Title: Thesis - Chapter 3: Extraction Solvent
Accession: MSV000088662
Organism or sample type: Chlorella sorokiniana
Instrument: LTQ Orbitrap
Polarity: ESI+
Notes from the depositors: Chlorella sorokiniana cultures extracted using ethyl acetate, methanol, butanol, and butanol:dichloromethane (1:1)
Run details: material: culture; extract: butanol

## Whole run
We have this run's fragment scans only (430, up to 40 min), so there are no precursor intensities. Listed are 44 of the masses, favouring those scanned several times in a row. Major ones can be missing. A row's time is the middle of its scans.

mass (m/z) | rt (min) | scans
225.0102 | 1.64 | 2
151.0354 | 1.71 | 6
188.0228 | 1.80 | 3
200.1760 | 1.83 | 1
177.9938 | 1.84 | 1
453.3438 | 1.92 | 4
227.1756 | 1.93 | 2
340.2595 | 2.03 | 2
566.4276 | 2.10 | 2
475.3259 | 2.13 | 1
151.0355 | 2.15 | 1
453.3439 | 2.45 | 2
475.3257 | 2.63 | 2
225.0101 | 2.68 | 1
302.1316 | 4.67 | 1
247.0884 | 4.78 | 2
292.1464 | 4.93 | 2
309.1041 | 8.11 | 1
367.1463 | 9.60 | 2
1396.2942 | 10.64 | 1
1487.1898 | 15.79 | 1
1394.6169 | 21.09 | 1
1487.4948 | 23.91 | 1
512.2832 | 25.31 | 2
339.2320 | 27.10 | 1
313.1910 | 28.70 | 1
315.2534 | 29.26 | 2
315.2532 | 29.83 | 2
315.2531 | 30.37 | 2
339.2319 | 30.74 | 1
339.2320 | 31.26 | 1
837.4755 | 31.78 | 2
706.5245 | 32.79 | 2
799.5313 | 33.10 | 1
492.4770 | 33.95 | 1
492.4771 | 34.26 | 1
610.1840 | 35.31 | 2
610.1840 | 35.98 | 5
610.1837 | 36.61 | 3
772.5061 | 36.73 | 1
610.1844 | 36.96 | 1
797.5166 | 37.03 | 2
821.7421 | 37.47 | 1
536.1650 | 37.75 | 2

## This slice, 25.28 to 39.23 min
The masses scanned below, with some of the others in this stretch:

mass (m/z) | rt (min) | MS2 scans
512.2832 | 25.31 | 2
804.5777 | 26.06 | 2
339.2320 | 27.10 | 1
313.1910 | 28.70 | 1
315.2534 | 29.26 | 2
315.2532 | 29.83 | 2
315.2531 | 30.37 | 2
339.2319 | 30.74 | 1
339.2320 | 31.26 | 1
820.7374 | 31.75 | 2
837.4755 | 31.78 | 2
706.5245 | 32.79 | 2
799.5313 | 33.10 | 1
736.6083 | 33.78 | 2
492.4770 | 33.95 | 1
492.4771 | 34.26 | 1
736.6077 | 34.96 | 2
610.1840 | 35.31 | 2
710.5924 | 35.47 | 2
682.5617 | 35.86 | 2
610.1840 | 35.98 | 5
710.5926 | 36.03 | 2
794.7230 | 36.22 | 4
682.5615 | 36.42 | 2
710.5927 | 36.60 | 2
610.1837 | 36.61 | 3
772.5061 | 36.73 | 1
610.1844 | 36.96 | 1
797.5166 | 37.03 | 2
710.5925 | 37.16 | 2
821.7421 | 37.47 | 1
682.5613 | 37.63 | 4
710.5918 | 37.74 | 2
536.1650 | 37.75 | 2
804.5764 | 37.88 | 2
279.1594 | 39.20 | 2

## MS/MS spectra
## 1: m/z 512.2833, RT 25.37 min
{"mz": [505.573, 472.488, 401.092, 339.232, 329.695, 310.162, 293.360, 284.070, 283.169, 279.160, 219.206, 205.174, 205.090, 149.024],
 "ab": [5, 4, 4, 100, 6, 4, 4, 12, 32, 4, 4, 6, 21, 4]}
No confident formula. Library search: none.

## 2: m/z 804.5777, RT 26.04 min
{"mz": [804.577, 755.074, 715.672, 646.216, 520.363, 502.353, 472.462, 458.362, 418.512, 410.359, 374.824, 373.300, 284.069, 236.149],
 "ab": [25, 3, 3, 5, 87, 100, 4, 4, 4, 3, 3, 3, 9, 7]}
Ion C50H78NO7+, likely [M+H]+ of C50H77NO7; structure open.

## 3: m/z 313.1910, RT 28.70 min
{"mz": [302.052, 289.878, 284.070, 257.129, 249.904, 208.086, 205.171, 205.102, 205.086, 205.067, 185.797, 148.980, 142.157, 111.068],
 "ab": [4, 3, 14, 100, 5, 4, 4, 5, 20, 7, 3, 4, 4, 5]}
Mass differences fit C4H8 to 257.129. Formula candidates: C19H25N2O2+, score 0.15. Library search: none.

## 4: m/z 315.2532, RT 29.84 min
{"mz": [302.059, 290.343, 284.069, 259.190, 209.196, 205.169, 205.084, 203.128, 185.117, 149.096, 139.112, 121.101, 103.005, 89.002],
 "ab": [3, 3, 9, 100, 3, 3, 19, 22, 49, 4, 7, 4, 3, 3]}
Mass differences fit C4H8 to 259.190. Tentatively Dibutyl sebacate, CCCCOC(=O)CCCCCCCCC(=O)OCCCC (C18H34O4, [M+H]+). Likely class: Fatty Acyls.
Possible structures for C18H34O4 [M+H]+ (probability):
- Dibutyl sebacate, CCCCOC(=O)CCCCCCCCC(=O)OCCCC: 0.63
- not listed: 0.37

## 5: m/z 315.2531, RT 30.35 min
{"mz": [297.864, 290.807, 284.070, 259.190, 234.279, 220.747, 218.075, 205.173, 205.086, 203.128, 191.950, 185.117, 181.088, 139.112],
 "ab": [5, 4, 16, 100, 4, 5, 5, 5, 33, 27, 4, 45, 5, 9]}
Mass differences fit C4H8 to 259.190. [M+H]+ of C18H34O4; a weak lead is Dibutyl sebacate, CCCCOC(=O)CCCCCCCCC(=O)OCCCC or something close to it. This scan alone may not settle the call.
Possible structures for C18H34O4 [M+H]+ (probability):
- Dibutyl sebacate, CCCCOC(=O)CCCCCCCCC(=O)OCCCC: 0.37
- bis(2-methylpropyl) decanedioate, CC(C)COC(=O)CCCCCCCCC(=O)OCC(C)C: 0.04
- not listed: 0.59

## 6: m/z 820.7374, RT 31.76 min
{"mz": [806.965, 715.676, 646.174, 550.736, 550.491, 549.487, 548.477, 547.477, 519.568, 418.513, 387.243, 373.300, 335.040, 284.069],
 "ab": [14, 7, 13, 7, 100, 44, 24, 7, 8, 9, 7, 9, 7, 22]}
Ion formula C51H98NO6+; adduct and structure open. This scan alone may not settle the call.

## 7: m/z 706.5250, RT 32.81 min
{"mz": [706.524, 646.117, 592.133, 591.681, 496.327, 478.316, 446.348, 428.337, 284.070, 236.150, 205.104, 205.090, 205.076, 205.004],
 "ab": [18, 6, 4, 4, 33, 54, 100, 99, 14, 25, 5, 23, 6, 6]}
Formula candidates: C41H72NO8+, score 0.71. The first would be C41H71NO8 as [M+H]+. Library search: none.

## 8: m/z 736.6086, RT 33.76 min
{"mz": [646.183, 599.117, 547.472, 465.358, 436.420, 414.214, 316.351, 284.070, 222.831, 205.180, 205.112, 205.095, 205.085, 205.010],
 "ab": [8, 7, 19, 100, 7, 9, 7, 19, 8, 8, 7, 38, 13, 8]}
Formula candidates: C44H82NO7+, score 0.52. The first would be C44H81NO7 as [M+H]+. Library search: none.

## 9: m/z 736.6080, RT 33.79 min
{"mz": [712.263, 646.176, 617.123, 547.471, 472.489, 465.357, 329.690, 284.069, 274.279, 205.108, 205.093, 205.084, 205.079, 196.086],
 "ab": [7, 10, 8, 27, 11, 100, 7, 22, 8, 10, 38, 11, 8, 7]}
Tentative composition C44H82NO7+.

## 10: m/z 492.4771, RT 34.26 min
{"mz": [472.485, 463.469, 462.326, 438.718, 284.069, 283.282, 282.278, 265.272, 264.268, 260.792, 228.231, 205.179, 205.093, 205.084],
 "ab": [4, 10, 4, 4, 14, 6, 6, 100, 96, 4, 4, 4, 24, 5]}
[M+H-H2O]+ of Cer 18:1;O2/14:0, C32H63NO3 (rule-based lipid annotation).

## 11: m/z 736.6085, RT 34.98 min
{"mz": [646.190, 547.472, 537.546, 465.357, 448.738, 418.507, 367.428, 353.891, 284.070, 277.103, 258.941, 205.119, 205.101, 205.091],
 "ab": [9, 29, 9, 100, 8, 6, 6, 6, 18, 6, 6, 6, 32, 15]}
Tentative composition C44H82NO7+.

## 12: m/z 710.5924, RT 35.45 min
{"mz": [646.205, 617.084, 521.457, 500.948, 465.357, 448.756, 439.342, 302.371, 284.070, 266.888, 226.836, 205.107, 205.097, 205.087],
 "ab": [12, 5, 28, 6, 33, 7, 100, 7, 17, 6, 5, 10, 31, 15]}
Tentative composition C42H80NO7+.

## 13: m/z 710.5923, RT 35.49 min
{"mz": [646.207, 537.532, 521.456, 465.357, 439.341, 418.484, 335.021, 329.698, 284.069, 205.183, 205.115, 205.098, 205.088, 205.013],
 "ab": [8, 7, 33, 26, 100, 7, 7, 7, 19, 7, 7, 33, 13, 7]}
Tentative composition C42H80NO7+.

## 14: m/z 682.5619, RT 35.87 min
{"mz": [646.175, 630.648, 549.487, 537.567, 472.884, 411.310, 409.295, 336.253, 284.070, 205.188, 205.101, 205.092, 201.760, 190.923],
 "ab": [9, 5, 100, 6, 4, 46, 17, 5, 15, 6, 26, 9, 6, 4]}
[M+NH4]+ of C40H72O7; a weak lead is CCCCCCCCC=CCCCCCCCC(=O)OCC(COC(=O)O)OC(=O)CCCCCCCC=CCCCCCCCC or something close to it. Likely class: Glycerolipids.

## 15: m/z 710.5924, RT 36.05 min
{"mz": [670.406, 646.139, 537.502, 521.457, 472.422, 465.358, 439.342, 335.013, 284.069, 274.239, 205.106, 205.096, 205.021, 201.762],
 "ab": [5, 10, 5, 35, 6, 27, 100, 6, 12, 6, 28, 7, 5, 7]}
Tentative composition C42H80NO7+.

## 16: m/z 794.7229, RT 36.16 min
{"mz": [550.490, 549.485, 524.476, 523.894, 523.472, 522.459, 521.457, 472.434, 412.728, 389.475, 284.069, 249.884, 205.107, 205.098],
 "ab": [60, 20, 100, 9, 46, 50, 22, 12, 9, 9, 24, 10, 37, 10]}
triacylglycerol; TG 46:1; C49H92O6; [M+NH4]+.

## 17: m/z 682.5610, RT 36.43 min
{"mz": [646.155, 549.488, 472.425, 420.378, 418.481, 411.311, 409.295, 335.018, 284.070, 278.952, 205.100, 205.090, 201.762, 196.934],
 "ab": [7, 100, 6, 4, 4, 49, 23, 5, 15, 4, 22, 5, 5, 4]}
[M+NH4]+ of C40H72O7; a weak lead is CCCCCCCCC=CCCCCCCCC(=O)OCC(COC(=O)O)OC(=O)CCCCCCCC=CCCCCCCCC or something close to it. Likely class: Glycerolipids.

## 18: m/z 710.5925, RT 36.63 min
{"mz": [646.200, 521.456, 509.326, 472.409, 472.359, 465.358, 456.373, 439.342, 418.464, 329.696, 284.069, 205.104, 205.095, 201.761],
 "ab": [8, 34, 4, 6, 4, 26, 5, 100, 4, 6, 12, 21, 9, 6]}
Tentative composition C42H80NO7+.

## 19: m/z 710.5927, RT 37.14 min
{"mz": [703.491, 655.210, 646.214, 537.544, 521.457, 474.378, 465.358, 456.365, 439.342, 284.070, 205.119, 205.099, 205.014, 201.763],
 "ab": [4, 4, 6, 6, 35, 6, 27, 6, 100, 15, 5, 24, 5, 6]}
Tentative composition C42H80NO7+.

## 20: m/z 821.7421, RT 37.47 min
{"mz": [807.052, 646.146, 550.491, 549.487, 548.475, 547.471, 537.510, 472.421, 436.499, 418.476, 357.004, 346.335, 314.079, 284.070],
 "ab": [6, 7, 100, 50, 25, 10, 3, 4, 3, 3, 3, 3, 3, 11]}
Ion formula C51H98NO6+; adduct and structure open. What was isolated is the M+1 isotope of that ion.

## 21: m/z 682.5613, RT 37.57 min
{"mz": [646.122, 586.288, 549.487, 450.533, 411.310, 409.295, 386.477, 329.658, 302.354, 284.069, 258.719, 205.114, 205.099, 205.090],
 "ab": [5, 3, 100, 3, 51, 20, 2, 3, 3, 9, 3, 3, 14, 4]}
[M+NH4]+ of C40H72O7; a weak lead is CCCCCCCCC=CCCCCCCCC(=O)OCC(COC(=O)O)OC(=O)CCCCCCCC=CCCCCCCCC or something close to it. Likely class: Glycerolipids.

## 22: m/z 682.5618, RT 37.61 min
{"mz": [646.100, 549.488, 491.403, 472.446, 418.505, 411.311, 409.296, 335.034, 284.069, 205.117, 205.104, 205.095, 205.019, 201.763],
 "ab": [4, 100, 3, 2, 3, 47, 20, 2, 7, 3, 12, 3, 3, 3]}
[M+NH4]+ of C40H72O7; a weak lead is CCCCCCCCC=CCCCCCCCC(=O)OCC(COC(=O)O)OC(=O)CCCCCCCC=CCCCCCCCC or something close to it. Likely class: Glycerolipids.

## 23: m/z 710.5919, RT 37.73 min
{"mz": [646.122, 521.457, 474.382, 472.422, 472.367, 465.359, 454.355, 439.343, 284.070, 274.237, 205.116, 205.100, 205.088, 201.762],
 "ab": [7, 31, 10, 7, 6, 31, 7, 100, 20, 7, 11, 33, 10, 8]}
Tentative composition C42H80NO7+.

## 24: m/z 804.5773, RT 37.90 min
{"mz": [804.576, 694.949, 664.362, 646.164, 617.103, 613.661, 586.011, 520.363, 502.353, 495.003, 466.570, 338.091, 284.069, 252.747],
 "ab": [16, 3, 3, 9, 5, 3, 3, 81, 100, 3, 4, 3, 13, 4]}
Ion C50H78NO7+, likely [M+H]+ of C50H77NO7; structure open. This scan alone may not settle the call.

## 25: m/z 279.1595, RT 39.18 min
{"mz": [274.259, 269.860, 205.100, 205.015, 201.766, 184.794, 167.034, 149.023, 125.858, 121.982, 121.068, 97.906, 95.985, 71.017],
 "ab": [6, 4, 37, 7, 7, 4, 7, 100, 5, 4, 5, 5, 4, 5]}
Ion C16H23O4+, likely [M+H]+ of C16H22O4; structure open. Likely class: Benzene and substituted derivatives. This scan alone may not settle the call.
Possible structures for C16H22O4 [M+H]+ (probability):
- Dibutyl phthalate, CCCCOC(=O)c1ccccc1C(=O)OCCCC: 0.23
- Diisobutyl phthalate, CC(C)COC(=O)c1ccccc1C(=O)OCC(C)C: 0.04
- Dibutyl terephthalate, CCCCOC(=O)c1ccc(C(=O)OCCCC)cc1: 0.03
- not listed: 0.70

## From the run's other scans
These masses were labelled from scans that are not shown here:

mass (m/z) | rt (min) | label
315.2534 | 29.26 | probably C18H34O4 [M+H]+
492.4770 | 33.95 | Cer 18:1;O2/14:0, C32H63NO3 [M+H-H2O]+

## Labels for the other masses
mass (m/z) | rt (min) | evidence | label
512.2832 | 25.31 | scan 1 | unassigned
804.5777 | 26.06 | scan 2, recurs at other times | probably C50H77NO7 [M+H]+ (perhaps background, or a peak's tail)
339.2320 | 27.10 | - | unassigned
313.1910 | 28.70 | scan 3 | unassigned
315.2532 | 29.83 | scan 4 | tentatively Dibutyl sebacate, C18H34O4 [M+H]+, usually a lab contaminant
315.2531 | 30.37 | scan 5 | tentatively Dibutyl sebacate or an isomer, C18H34O4 [M+H]+, usually a lab contaminant
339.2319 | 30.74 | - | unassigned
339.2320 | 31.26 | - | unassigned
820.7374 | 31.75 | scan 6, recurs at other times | probably C51H98NO6+ (perhaps background, or a peak's tail)
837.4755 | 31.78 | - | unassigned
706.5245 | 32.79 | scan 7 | unassigned
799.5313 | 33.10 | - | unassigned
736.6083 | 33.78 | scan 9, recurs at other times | tentatively C44H82NO7+ (perhaps background, or a peak's tail)
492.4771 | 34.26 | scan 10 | Cer 18:1;O2/14:0, C32H63NO3 [M+H-H2O]+
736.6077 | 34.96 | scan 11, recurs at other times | tentatively C44H82NO7+ (perhaps background, or a peak's tail)
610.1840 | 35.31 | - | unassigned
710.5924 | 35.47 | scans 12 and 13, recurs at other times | tentatively C42H80NO7+ (perhaps background, or a peak's tail)
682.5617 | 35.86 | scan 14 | tentatively CCCCCCCCC=CCCCCCCCC(=O)OCC(COC(=O)O)OC(=O)CCCCCCCC=CCCCCCCCC or an isomer, C40H72O7 [M+NH4]+
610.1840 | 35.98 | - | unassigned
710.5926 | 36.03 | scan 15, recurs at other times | tentatively C42H80NO7+ (perhaps background, or a peak's tail)
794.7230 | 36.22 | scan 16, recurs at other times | TG 46:1, C49H92O6 [M+NH4]+ (perhaps background, or a peak's tail)
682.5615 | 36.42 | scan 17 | tentatively CCCCCCCCC=CCCCCCCCC(=O)OCC(COC(=O)O)OC(=O)CCCCCCCC=CCCCCCCCC or an isomer, C40H72O7 [M+NH4]+
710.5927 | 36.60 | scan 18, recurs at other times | tentatively C42H80NO7+ (perhaps background, or a peak's tail)
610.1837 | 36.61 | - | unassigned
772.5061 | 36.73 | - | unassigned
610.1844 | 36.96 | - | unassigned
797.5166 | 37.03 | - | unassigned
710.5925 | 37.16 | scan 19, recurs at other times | tentatively C42H80NO7+ (perhaps background, or a peak's tail)
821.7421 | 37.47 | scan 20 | perhaps an isotope peak of C51H98NO6+
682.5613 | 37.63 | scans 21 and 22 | tentatively CCCCCCCCC=CCCCCCCCC(=O)OCC(COC(=O)O)OC(=O)CCCCCCCC=CCCCCCCCC or an isomer, C40H72O7 [M+NH4]+
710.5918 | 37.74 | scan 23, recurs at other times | tentatively C42H80NO7+ (perhaps background, or a peak's tail)
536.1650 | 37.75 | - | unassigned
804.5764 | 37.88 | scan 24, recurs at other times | probably C50H77NO7 [M+H]+ (perhaps background, or a peak's tail)
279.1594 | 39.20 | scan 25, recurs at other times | probably C16H22O4 [M+H]+ (perhaps background, or a peak's tail)